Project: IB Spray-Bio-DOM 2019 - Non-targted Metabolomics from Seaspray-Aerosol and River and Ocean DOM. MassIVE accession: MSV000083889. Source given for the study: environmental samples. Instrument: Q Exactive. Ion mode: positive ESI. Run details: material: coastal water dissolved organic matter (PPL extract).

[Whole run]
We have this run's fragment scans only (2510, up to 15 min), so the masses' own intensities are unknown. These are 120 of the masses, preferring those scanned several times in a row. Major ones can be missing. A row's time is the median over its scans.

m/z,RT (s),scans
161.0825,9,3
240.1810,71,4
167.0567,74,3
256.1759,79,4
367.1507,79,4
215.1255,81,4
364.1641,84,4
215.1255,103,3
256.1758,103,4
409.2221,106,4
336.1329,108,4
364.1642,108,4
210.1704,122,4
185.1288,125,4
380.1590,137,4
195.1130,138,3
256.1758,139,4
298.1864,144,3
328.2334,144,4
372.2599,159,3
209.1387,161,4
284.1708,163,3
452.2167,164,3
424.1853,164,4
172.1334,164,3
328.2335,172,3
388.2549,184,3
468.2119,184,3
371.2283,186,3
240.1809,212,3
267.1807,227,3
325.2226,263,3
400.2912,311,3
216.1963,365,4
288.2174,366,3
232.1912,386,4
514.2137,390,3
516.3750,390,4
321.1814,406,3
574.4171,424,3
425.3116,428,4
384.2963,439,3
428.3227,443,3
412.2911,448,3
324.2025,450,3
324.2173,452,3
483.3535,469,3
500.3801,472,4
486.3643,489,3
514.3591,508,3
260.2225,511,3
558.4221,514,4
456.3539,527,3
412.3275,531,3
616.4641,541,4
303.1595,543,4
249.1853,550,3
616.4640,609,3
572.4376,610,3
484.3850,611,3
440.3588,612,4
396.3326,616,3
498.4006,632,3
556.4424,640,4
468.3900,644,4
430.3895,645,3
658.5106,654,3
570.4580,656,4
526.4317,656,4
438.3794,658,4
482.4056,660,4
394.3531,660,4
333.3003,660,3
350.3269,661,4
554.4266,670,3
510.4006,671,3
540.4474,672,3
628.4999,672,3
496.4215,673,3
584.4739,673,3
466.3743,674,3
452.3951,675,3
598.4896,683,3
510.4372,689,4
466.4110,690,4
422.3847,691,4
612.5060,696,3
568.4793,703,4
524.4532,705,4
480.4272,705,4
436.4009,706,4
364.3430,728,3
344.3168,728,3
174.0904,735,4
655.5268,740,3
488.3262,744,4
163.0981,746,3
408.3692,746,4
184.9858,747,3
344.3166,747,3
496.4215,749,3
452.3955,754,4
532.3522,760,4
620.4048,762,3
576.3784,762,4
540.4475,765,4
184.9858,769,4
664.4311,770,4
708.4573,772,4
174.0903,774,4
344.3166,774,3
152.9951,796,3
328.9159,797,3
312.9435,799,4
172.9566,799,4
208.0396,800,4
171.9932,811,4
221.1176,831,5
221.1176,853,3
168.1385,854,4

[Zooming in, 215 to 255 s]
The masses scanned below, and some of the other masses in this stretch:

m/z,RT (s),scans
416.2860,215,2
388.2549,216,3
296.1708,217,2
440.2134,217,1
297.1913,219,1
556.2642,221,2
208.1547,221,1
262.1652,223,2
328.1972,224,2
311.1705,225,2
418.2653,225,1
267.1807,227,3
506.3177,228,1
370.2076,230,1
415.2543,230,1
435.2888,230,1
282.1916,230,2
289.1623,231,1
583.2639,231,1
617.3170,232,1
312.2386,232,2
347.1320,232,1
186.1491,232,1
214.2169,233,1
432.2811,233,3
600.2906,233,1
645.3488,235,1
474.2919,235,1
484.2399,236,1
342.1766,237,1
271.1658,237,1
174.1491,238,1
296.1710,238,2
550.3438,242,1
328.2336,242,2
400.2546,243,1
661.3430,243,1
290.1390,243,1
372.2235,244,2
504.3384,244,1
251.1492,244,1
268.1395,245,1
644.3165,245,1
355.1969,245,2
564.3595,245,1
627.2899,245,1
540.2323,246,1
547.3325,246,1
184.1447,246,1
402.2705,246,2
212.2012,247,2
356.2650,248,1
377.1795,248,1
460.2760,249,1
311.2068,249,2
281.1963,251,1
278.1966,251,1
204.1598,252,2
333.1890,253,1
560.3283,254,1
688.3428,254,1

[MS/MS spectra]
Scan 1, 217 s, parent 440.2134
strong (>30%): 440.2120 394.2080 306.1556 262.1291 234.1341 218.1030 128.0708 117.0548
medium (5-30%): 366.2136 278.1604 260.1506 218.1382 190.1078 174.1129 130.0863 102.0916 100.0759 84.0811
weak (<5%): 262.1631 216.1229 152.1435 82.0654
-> Composition C18H34NO11+; not identified further. Class: Carboxylic acids and derivatives.
Annotated peaks:
- 84.0811 = C5H10N+
- 100.0759 = C5H10NO+
- 102.0916 = C5H12NO+
- 117.0548 = C5H9O3+
- 128.0708 = C6H10NO2+
- 130.0863 = C6H12NO2+
- 174.1129 = C8H16NO3+
- 190.1078 = C8H16NO4+
- 218.1030 = C9H16NO5+
- 218.1382 = C10H20NO4+
- 234.1341 = C10H20NO5+
- 260.1506 = C12H22NO5+
- 262.1291 = C11H20NO6+
- 278.1604 = C12H24NO6+
- 306.1556 = C13H24NO7+
- 366.2136 = C16H32NO8+
- 394.2080 = C17H32NO9+
- 440.2120 = precursor

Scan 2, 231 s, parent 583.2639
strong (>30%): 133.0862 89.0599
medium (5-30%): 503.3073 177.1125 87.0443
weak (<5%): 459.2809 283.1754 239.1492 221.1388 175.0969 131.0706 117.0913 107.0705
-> [M+H]+ of C22H46O15S; best candidate, uncertain: O=S(=O)(O)OCCOCCOCCOCCOCCOCCOCCOCCOCCOCCOCCO.
Annotated peaks:
- 87.0443 = C4H7O2+
- 89.0599 = C4H9O2+
- 177.1125 = C8H17O4+
- 503.3073 = C22H47O12+
Structure candidates for C22H46O15S [M+H]+, most likely first:
- O=S(=O)(O)OCCOCCOCCOCCOCCOCCOCCOCCOCCOCCOCCO: 0.52
- none of these: 0.48

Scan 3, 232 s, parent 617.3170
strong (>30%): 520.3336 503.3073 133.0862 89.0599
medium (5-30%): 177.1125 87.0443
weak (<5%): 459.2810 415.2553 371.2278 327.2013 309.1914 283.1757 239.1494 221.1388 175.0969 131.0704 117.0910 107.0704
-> Tentative composition C22H53N2O15S+. This ion alone may not settle the call.
Annotated peaks:
- 87.0443 = C4H7O2+
- 89.0599 = C4H9O2+
- 177.1125 = C8H17O4+

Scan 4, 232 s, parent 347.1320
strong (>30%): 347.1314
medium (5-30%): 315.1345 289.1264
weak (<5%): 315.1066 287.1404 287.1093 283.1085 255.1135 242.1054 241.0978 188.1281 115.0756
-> C13H24NaO9+; most likely C13H24O9 as [M+Na]+. No structure assigned. This ion alone may not settle the call.
Annotated peaks:
- 289.1264 = C11H22NaO7+
- 347.1314 = precursor

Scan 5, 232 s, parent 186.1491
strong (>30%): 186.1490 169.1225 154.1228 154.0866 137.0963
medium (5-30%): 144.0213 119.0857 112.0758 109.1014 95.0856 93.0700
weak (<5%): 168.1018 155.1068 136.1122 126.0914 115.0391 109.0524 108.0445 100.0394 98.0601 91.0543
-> [M+H]+ of C10H19NO2; best candidate, uncertain: methyl 2-[1-(aminomethyl)cyclohexyl]acetate, COC(=O)CC1(CN)CCCCC1. Class: Carboxylic acids and derivatives.
Annotated peaks:
- 93.0700 = C7H9+
- 95.0856 = C7H11+
- 109.1014 = C8H13+
- 112.0758 = C6H10NO+
- 119.0857 = C9H11+
- 126.0914 = C7H12NO+
- 137.0963 = C9H13O+
- 154.1228 = C9H16NO+
- 169.1225 = C10H17O2+
- 186.1490 = precursor
Structure candidates for C10H19NO2 [M+H]+, most likely first:
- methyl 2-[1-(aminomethyl)cyclohexyl]acetate, COC(=O)CC1(CN)CCCCC1: 0.63
- Atagabalin, CC1CC(CN)(CC(=O)O)CC1C: 0.07
- none of these: 0.30

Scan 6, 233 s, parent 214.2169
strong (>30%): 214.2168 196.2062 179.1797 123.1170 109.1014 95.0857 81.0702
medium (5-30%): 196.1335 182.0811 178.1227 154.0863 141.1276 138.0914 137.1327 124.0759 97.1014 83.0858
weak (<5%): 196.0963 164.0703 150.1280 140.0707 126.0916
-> C13H28NO+; most likely C13H27NO as [M+H]+. No structure assigned.
Annotated peaks:
- 81.0702 = C6H9+
- 83.0858 = C6H11+
- 95.0857 = C7H11+
- 97.1014 = C7H13+
- 109.1014 = C8H13+
- 137.1327 = C10H17+
- 141.1276 = C9H17O+
- 179.1797 = C13H23+
- 196.2062 = C13H26N+
- 214.2168 = precursor

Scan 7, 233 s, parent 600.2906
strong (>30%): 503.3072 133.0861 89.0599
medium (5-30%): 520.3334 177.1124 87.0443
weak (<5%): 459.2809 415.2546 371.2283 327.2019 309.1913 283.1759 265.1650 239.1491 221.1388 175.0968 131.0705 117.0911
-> Comes out with scan 2, and together they fit one molecule, C22H46O15S, as [M+H]+ there and [M+NH4]+ here. [M+NH4]+ of C22H46O15S; best candidate, uncertain: O=S(=O)(O)OCCOCCOCCOCCOCCOCCOCCOCCOCCOCCOCCO.
Annotated peaks:
- 87.0443 = C4H7O2+
- 89.0599 = C4H9O2+
- 177.1124 = C8H17O4+
- 221.1388 = C10H21O5+
- 503.3072 = C22H47O12+
Structure candidates for C22H46O15S [M+NH4]+, most likely first:
- O=S(=O)(O)OCCOCCOCCOCCOCCOCCOCCOCCOCCOCCOCCO: 0.67
- none of these: 0.33

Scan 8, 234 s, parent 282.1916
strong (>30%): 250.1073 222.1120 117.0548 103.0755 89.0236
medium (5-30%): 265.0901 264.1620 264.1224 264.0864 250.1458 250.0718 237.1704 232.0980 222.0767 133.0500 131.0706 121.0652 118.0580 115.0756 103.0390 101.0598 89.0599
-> C12H28NO6+; most likely C12H24O6 as [M+NH4]+. No structure assigned.
Annotated peaks:
- 89.0236 = C3H5O3+
- 89.0599 = C4H9O2+
- 101.0598 = C5H9O2+
- 103.0390 = C4H7O3+
- 103.0755 = C5H11O2+
- 115.0756 = C6H11O2+
- 117.0548 = C5H9O3+
- 121.0652 = C8H9O+
- 131.0706 = C6H11O3+
- 133.0500 = C5H9O4+
- 237.1704 = C11H25O5+
Structure candidates for C12H24O6 [M+NH4]+, most likely first:
- ethyl 3-[2-[2-(2-methoxyethoxy)ethoxy]ethoxy]propanoate, CCOC(=O)CCOCCOCCOCCOC: 0.15
- 18-Crown-6, C1COCCOCCOCCOCCOCCO1: 0.05
- none of these: 0.80

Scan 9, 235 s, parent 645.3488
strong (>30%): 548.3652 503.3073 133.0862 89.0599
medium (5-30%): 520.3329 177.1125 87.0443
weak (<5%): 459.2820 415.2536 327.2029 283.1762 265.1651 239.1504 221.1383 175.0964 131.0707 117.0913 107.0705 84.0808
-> By mass alone: 89.0599 C4H9O2+, 87.0443 C4H7O2+. Often a marker: 89.0599 (polyethylene glycol unit); isomers are possible. No formula scored well. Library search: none.

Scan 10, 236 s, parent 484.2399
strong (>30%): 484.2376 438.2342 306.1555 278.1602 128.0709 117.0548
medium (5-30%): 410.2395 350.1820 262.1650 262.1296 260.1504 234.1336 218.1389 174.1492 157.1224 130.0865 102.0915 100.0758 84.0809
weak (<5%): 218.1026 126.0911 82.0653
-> Composition C20H38NO12+; not identified further. Class: Carboxylic acids and derivatives.
Annotated peaks:
- 82.0653 = C5H8N+
- 84.0809 = C5H10N+
- 100.0758 = C5H10NO+
- 102.0915 = C5H12NO+
- 117.0548 = C5H9O3+
- 126.0911 = C7H12NO+
- 128.0709 = C6H10NO2+
- 130.0865 = C6H12NO2+
- 157.1224 = C9H17O2+
- 174.1492 = C9H20NO2+
- 218.1026 = C9H16NO5+
- 218.1389 = C10H20NO4+
- 234.1336 = C10H20NO5+
- 260.1504 = C12H22NO5+
- 262.1296 = C11H20NO6+
- 262.1650 = C12H24NO5+
- 278.1602 = C12H24NO6+
- 306.1555 = C13H24NO7+
- 350.1820 = C15H28NO8+
- 410.2395 = C18H36NO9+
- 438.2342 = C19H36NO10+
- 484.2376 = precursor

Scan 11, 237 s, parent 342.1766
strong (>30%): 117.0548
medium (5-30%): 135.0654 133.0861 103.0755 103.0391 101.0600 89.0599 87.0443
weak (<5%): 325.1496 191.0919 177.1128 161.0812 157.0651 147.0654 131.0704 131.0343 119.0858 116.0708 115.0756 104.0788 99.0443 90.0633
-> Appears at about the same time as scan 4, and the two masses fit one molecule, C13H24O9, as [M+Na]+ there and [M+NH4]+ here. The ion is then C13H28NO9+.
Annotated peaks:
- 87.0443 = C4H7O2+
- 89.0599 = C4H9O2+
- 101.0600 = C5H9O2+
- 103.0391 = C4H7O3+
- 103.0755 = C5H11O2+
- 117.0548 = C5H9O3+
- 135.0654 = C5H11O4+
- 147.0654 = C6H11O4+
- 325.1496 = C13H25O9+
Structure candidates for C13H24O9 [M+NH4]+, most likely first:
- COC(=O)COCCOCCOCCOCCOCC(=O)O: 0.48
- none of these: 0.52

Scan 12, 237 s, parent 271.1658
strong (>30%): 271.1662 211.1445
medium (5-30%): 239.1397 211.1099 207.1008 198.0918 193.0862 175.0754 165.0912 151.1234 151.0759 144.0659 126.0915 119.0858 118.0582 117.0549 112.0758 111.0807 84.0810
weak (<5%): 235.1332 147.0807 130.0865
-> Tentative composition C13H23N2O4+. This ion alone may not settle the call.
Annotated peaks:
- 84.0810 = C5H10N+
- 111.0807 = C7H11O+
- 112.0758 = C6H10NO+
- 117.0549 = C5H9O3+
- 119.0858 = C9H11+
- 126.0915 = C7H12NO+
- 130.0865 = C6H12NO2+
- 144.0659 = C6H10NO3+
- 147.0807 = C10H11O+
- 151.0759 = C9H11O2+
- 151.1234 = C9H15N2+
- 165.0912 = C10H13O2+
- 175.0754 = C11H11O2+
- 193.0862 = C11H13O3+
- 211.1445 = C11H19N2O2+
- 239.1397 = C12H19N2O3+
- 271.1662 = precursor

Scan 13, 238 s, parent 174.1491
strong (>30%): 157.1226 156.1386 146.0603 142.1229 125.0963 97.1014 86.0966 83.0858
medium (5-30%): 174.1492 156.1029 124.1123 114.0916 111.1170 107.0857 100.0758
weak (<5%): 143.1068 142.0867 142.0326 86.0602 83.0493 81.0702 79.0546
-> Composition C9H20NO2+; not identified further.
Annotated peaks:
- 83.0858 = C6H11+
- 86.0966 = C5H12N+
- 97.1014 = C7H13+
- 100.0758 = C5H10NO+
- 107.0857 = C8H11+
- 111.1170 = C8H15+
- 114.0916 = C6H12NO+
- 124.1123 = C8H14N+
- 125.0963 = C8H13O+
- 142.1229 = C8H16NO+
- 156.1386 = C9H18NO+
- 157.1226 = C9H17O2+
- 174.1492 = precursor

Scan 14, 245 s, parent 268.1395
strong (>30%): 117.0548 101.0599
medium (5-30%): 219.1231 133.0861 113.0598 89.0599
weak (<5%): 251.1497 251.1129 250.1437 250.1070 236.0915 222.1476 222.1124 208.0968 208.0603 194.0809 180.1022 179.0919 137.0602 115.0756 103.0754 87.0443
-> C10H22NO7+; most likely C10H18O7 as [M+NH4]+. No structure assigned.
Annotated peaks:
- 89.0599 = C4H9O2+
- 101.0599 = C5H9O2+
- 113.0598 = C6H9O2+
- 117.0548 = C5H9O3+

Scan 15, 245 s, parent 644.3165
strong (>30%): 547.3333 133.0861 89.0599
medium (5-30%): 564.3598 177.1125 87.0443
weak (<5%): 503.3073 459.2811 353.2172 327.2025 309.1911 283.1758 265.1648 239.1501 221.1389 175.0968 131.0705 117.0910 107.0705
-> [M+NH4]+ of C24H50O16S; best candidate, uncertain: O=S(=O)(O)OCCOCCOCCOCCOCCOCCOCCOCCOCCOCCOCCOCCO.
Annotated peaks:
- 87.0443 = C4H7O2+
- 89.0599 = C4H9O2+
- 131.0705 = C6H11O3+
- 177.1125 = C8H17O4+
- 221.1389 = C10H21O5+
- 547.3333 = C24H51O13+
Structure candidates for C24H50O16S [M+NH4]+, most likely first:
- O=S(=O)(O)OCCOCCOCCOCCOCCOCCOCCOCCOCCOCCOCCOCCO: 0.64
- none of these: 0.36

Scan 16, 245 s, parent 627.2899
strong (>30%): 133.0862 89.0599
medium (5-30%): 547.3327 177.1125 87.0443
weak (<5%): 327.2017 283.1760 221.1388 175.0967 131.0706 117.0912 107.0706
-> Comes out with scan 15, and together they fit one molecule, C24H50O16S, as [M+NH4]+ there and [M+H]+ here. [M+H]+ of C24H50O16S; best candidate, uncertain: O=S(=O)(O)OCCOCCOCCOCCOCCOCCOCCOCCOCCOCCOCCOCCO. Class: Organic sulfuric acids and derivatives.
Annotated peaks:
- 87.0443 = C4H7O2+
- 89.0599 = C4H9O2+
- 131.0706 = C6H11O3+
- 177.1125 = C8H17O4+
- 547.3327 = C24H51O13+
Structure candidates for C24H50O16S [M+H]+, most likely first:
- O=S(=O)(O)OCCOCCOCCOCCOCCOCCOCCOCCOCCOCCOCCOCCO: 0.64
- none of these: 0.36

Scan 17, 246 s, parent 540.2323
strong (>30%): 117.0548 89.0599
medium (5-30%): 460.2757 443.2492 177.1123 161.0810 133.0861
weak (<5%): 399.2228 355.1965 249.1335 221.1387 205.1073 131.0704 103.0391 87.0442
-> Neutral losses: SO3 to 460.2757. By mass alone: 161.0810 C7H13O4+, 117.0548 C5H9O3+, 89.0599 C4H9O2+. Often a marker: 89.0599 (polyethylene glycol unit); isomers are possible. No formula scored well. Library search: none.

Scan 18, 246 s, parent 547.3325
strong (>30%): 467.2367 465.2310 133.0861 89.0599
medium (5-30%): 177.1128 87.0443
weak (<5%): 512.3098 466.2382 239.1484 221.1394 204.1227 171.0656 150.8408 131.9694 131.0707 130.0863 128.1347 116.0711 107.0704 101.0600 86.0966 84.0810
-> Likely dodecaethylene glycol, OCCOCCOCCOCCOCCOCCOCCOCCOCCOCCOCCOCCO (C24H50O13, [M+H]+).
Annotated peaks:
- 87.0443 = C4H7O2+
- 89.0599 = C4H9O2+ (piece *CCOCCO)
- 107.0704 = C4H11O3+ (piece *OCCOCCO)
- 177.1128 = C8H17O4+ (piece *CCOCCOCCOCCO)
Structure candidates for C24H50O13 [M+H]+, most likely first:
- dodecaethylene glycol, OCCOCCOCCOCCOCCOCCOCCOCCOCCOCCOCCOCCO: 0.80
- none of these: 0.20

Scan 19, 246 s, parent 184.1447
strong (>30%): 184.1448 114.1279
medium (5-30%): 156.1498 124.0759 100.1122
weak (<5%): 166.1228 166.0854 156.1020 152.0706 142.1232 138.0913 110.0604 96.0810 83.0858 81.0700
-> C9H18N3O+; most likely C9H17N3O as [M+H]+. No structure assigned.
Annotated peaks:
- 83.0858 = C6H11+
- 100.1122 = C6H14N+
- 114.1279 = C7H16N+
- 124.0759 = C7H10NO+
- 138.0913 = C8H12NO+
- 156.1498 = C8H18N3+
- 184.1448 = precursor
Structure candidates for C9H17N3O [M+H]+, most likely first:
- CCCCCC1C(=O)N=C(N)N1C (in silico): 0.16
- none of these: 0.84

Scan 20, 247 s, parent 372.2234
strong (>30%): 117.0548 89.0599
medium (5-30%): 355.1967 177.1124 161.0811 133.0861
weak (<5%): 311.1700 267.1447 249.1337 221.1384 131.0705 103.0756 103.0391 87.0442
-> Likely COC(=O)COCCOCCOCCOCCOCCOCCO (C15H30O9, [M+NH4]+). Class: Carboxylic acids and derivatives.
Annotated peaks:
- 89.0599 = C4H9O2+ (piece *CCOCCO)
- 117.0548 = C5H9O3+
- 161.0811 = C7H13O4+
- 177.1124 = C8H17O4+ (piece *CCOCCOCCOCCO)
- 355.1967 = C15H31O9+
Structure candidates for C15H30O9 [M+NH4]+, most likely first:
- COC(=O)COCCOCCOCCOCCOCCOCCO: 0.73
- O=C(O)CCOCCOCCOCCOCCOCCOCCO: 0.05
- none of these: 0.22

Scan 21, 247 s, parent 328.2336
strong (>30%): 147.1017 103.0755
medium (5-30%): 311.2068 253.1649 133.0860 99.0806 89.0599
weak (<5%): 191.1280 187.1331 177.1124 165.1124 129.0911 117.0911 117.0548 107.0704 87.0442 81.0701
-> Tentatively COCCOCCOCCOCCOCCOCCOC or a related isomer (C14H30O7, [M+NH4]+). Class: Organooxygen compounds.
Annotated peaks:
- 87.0442 = C4H7O2+
- 89.0599 = C4H9O2+
- 99.0806 = C6H11O+
- 103.0755 = C5H11O2+
- 147.1017 = C7H15O3+
- 253.1649 = C11H25O6+
- 311.2068 = C14H31O7+
Structure candidates for C14H30O7 [M+NH4]+, most likely first:
- COCCOCCOCCOCCOCCOCCOC: 0.32
- COCCOCCOCCOCCCOCCOCCO: 0.06
- OCCOCCOCCCOCCCOCCOCCO: 0.05
- none of these: 0.57

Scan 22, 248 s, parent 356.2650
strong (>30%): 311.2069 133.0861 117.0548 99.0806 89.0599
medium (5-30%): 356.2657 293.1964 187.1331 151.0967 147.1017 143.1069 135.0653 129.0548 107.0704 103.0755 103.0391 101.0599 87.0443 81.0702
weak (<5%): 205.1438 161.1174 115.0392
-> C16H38NO7+; most likely C16H34O7 as [M+NH4]+. No structure assigned. Class: Organooxygen compounds.
Annotated peaks:
- 81.0702 = C6H9+
- 87.0443 = C4H7O2+
- 89.0599 = C4H9O2+
- 99.0806 = C6H11O+
- 101.0599 = C5H9O2+
- 103.0391 = C4H7O3+
- 103.0755 = C5H11O2+
- 107.0704 = C4H11O3+
- 115.0392 = C5H7O3+
- 117.0548 = C5H9O3+
- 129.0548 = C6H9O3+
- 135.0653 = C5H11O4+
- 143.1069 = C8H15O2+
- 147.1017 = C7H15O3+
- 151.0967 = C6H15O4+
- 161.1174 = C8H17O3+
- 187.1331 = C10H19O3+
- 293.1964 = C14H29O6+
- 311.2069 = C14H31O7+
- 356.2657 = precursor

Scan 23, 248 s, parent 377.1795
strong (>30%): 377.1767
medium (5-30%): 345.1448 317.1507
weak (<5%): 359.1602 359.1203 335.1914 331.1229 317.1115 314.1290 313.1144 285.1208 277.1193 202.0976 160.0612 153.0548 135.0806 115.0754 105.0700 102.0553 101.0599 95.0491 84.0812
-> Appears at about the same time as scan 20, and the two masses fit one molecule, C15H30O9, as [M+NH4]+ there and [M+Na]+ here. So this ion is probably C15H30NaO9+.

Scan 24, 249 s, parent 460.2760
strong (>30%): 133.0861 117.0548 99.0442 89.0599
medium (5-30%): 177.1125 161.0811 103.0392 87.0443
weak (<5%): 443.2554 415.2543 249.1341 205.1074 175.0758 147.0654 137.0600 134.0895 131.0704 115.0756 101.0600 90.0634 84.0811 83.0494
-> Likely COC(=O)COCCOCCOCCOCCOCCOCCOCCOCCO (C19H38O11, [M+NH4]+). Class: Carboxylic acids and derivatives.
Annotated peaks:
- 87.0443 = C4H7O2+
- 89.0599 = C4H9O2+ (piece *CCOCCO)
- 99.0442 = C5H7O2+
- 101.0600 = C5H9O2+
- 103.0392 = C4H7O3+
- 117.0548 = C5H9O3+
- 161.0811 = C7H13O4+
- 177.1125 = C8H17O4+ (piece *CCOCCOCCOCCO)
Structure candidates for C19H38O11 [M+NH4]+, most likely first:
- COC(=O)COCCOCCOCCOCCOCCOCCOCCOCCO: 0.72
- O=C(O)CCOCCOCCOCCOCCOCCOCCOCCOCCO: 0.05
- none of these: 0.23

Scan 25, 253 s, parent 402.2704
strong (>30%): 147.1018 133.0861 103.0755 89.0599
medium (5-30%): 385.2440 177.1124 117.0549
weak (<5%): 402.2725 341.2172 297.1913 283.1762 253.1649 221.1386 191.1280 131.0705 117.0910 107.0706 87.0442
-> Likely COCCOCCOCCOCCOCCOCCOCCOCCO (C17H36O9, [M+NH4]+). Class: Organooxygen compounds.
Annotated peaks:
- 87.0442 = C4H7O2+
- 89.0599 = C4H9O2+
- 103.0755 = C5H11O2+ (piece *CCOCCOC)
- 117.0549 = C5H9O3+
- 147.1018 = C7H15O3+ (piece *CCOCCOCCOC)
- 177.1124 = C8H17O4+
- 385.2440 = C17H37O9+
- 402.2725 = precursor
Structure candidates for C17H36O9 [M+NH4]+, most likely first:
- COCCOCCOCCOCCOCCOCCOCCOCCO: 0.77
- none of these: 0.23

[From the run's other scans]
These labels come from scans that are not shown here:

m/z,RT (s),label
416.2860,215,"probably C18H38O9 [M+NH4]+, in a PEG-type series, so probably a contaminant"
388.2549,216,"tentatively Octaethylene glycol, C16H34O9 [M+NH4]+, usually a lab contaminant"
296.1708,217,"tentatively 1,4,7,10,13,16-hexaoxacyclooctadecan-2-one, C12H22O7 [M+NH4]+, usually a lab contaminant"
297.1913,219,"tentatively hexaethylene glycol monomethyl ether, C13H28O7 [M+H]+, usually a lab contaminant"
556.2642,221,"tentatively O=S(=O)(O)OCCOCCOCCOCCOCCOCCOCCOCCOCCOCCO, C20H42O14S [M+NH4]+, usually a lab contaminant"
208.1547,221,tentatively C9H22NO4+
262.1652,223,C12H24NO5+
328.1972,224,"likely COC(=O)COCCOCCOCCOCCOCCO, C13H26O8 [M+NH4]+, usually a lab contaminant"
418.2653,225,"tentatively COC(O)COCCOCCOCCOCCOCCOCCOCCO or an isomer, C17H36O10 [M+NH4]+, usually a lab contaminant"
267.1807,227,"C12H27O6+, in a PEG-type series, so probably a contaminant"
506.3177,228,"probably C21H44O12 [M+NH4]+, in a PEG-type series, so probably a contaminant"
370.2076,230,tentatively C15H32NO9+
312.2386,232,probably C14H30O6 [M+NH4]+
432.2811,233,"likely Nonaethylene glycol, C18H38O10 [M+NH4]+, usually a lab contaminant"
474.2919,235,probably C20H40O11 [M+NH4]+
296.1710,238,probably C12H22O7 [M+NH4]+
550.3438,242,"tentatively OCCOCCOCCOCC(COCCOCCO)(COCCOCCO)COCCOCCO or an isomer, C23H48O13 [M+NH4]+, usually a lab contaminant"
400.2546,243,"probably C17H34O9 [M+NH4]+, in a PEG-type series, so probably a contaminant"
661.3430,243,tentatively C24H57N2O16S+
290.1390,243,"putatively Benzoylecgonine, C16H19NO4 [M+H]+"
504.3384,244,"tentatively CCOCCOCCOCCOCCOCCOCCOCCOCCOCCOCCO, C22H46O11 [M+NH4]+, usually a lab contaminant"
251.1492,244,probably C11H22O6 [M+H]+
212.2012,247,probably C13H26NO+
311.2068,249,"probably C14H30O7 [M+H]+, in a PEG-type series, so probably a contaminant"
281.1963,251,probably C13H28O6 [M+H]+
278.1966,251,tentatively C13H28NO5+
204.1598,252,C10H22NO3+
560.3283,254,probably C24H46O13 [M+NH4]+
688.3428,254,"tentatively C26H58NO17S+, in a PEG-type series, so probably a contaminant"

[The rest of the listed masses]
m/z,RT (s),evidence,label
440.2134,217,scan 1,C18H34NO11+
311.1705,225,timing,"probably [M+H]+ of the molecule that gives 328.1972 (likely COC(=O)COCCOCCOCCOCCOCCO), usually a lab contaminant"
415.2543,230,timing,"probably [M+H]+ of the molecule that gives 432.2811 (likely Nonaethylene glycol), usually a lab contaminant"
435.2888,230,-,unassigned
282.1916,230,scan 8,probably C12H24O6 [M+NH4]+
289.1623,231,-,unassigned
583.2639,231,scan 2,"tentatively O=S(=O)(O)OCCOCCOCCOCCOCCOCCOCCOCCOCCOCCOCCO, C22H46O15S [M+H]+, usually a lab contaminant"
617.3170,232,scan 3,tentatively C22H53N2O15S+
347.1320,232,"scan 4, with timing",probably [M+Na]+ of the molecule that gives 342.1766 (C13H24O9)
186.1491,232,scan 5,"tentatively methyl 2-[1-(aminomethyl)cyclohexyl]acetate, C10H19NO2 [M+H]+"
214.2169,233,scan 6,probably C13H27NO [M+H]+
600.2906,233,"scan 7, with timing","probably [M+NH4]+ of the molecule that gives 583.2639 (tentatively O=S(=O)(O)OCCOCCOCCOCCOCCOCCOCCOCCOCCOCCOCCO), usually a lab contaminant"
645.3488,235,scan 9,unassigned
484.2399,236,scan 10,C20H38NO12+
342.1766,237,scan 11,probably C13H24O9 [M+NH4]+
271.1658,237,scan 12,tentatively C13H23N2O4+
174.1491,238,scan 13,C9H20NO2+
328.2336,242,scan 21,"tentatively COCCOCCOCCOCCOCCOCCOC or an isomer, C14H30O7 [M+NH4]+, usually a lab contaminant"
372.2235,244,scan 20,"likely COC(=O)COCCOCCOCCOCCOCCOCCO, C15H30O9 [M+NH4]+, usually a lab contaminant"
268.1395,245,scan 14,probably C10H18O7 [M+NH4]+
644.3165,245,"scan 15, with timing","probably [M+NH4]+ of the molecule that gives 627.2899 (C24H50O16S), usually a lab contaminant"
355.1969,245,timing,"probably [M+H]+ of the molecule that gives 372.2235 (likely COC(=O)COCCOCCOCCOCCOCCOCCO), usually a lab contaminant"
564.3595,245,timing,"probably [M+NH4]+ of the molecule that gives 547.3325 (likely dodecaethylene glycol), usually a lab contaminant"
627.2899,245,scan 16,"tentatively O=S(=O)(O)OCCOCCOCCOCCOCCOCCOCCOCCOCCOCCOCCOCCO, C24H50O16S [M+H]+, usually a lab contaminant"
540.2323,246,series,"likely an ethoxylated polymer, one of a series 44.026 Da apart in neutral mass"
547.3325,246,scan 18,"likely dodecaethylene glycol, C24H50O13 [M+H]+, usually a lab contaminant"
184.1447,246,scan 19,probably C9H17N3O [M+H]+
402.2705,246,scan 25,"likely COCCOCCOCCOCCOCCOCCOCCOCCO, C17H36O9 [M+NH4]+, usually a lab contaminant"
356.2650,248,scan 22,probably C16H34O7 [M+NH4]+
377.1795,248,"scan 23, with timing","probably [M+Na]+ of the molecule that gives 372.2235 (likely COC(=O)COCCOCCOCCOCCOCCOCCO), usually a lab contaminant"
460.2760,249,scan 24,"likely COC(=O)COCCOCCOCCOCCOCCOCCOCCOCCO, C19H38O11 [M+NH4]+, usually a lab contaminant"
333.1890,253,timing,"probably [M+Na]+ of the molecule that gives 311.2068 (C14H30O7), in a PEG-type series, so probably a contaminant"

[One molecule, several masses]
- At 224 s, 2 masses probably come from one molecule, likely COC(=O)COCCOCCOCCOCCOCCO (C13H26O8), usually a lab contaminant: 328.1972 [M+NH4]+ and 311.1705 [M+H]+.
- At 231 s, 2 masses probably come from one molecule, tentatively O=S(=O)(O)OCCOCCOCCOCCOCCOCCOCCOCCOCCOCCOCCO (C22H46O15S), usually a lab contaminant: 583.2639 [M+H]+ and 600.2906 [M+NH4]+.
- At 233 s, 2 masses probably come from one molecule, likely Nonaethylene glycol (C18H38O10), usually a lab contaminant: 432.2811 [M+NH4]+ and 415.2543 [M+H]+.
- At 237 s, 2 masses probably come from one molecule, C13H24O9: 342.1766 [M+NH4]+ and 347.1320 [M+Na]+.
- At 244 s, 3 masses probably come from one molecule, likely COC(=O)COCCOCCOCCOCCOCCOCCO (C15H30O9), usually a lab contaminant: 372.2235 [M+NH4]+, 355.1969 [M+H]+ and 377.1795 [M+Na]+.
- At 245 s, 2 masses probably come from one molecule, tentatively O=S(=O)(O)OCCOCCOCCOCCOCCOCCOCCOCCOCCOCCOCCOCCO (C24H50O16S), usually a lab contaminant: 627.2899 [M+H]+ and 644.3165 [M+NH4]+.
- At 246 s, 2 masses probably come from one molecule, likely dodecaethylene glycol (C24H50O13), usually a lab contaminant: 547.3325 [M+H]+ and 564.3595 [M+NH4]+.
- At 249 s, 2 masses probably come from one molecule, C14H30O7, in a PEG-type series, so probably a contaminant: 311.2068 [M+H]+ and 333.1890 [M+Na]+.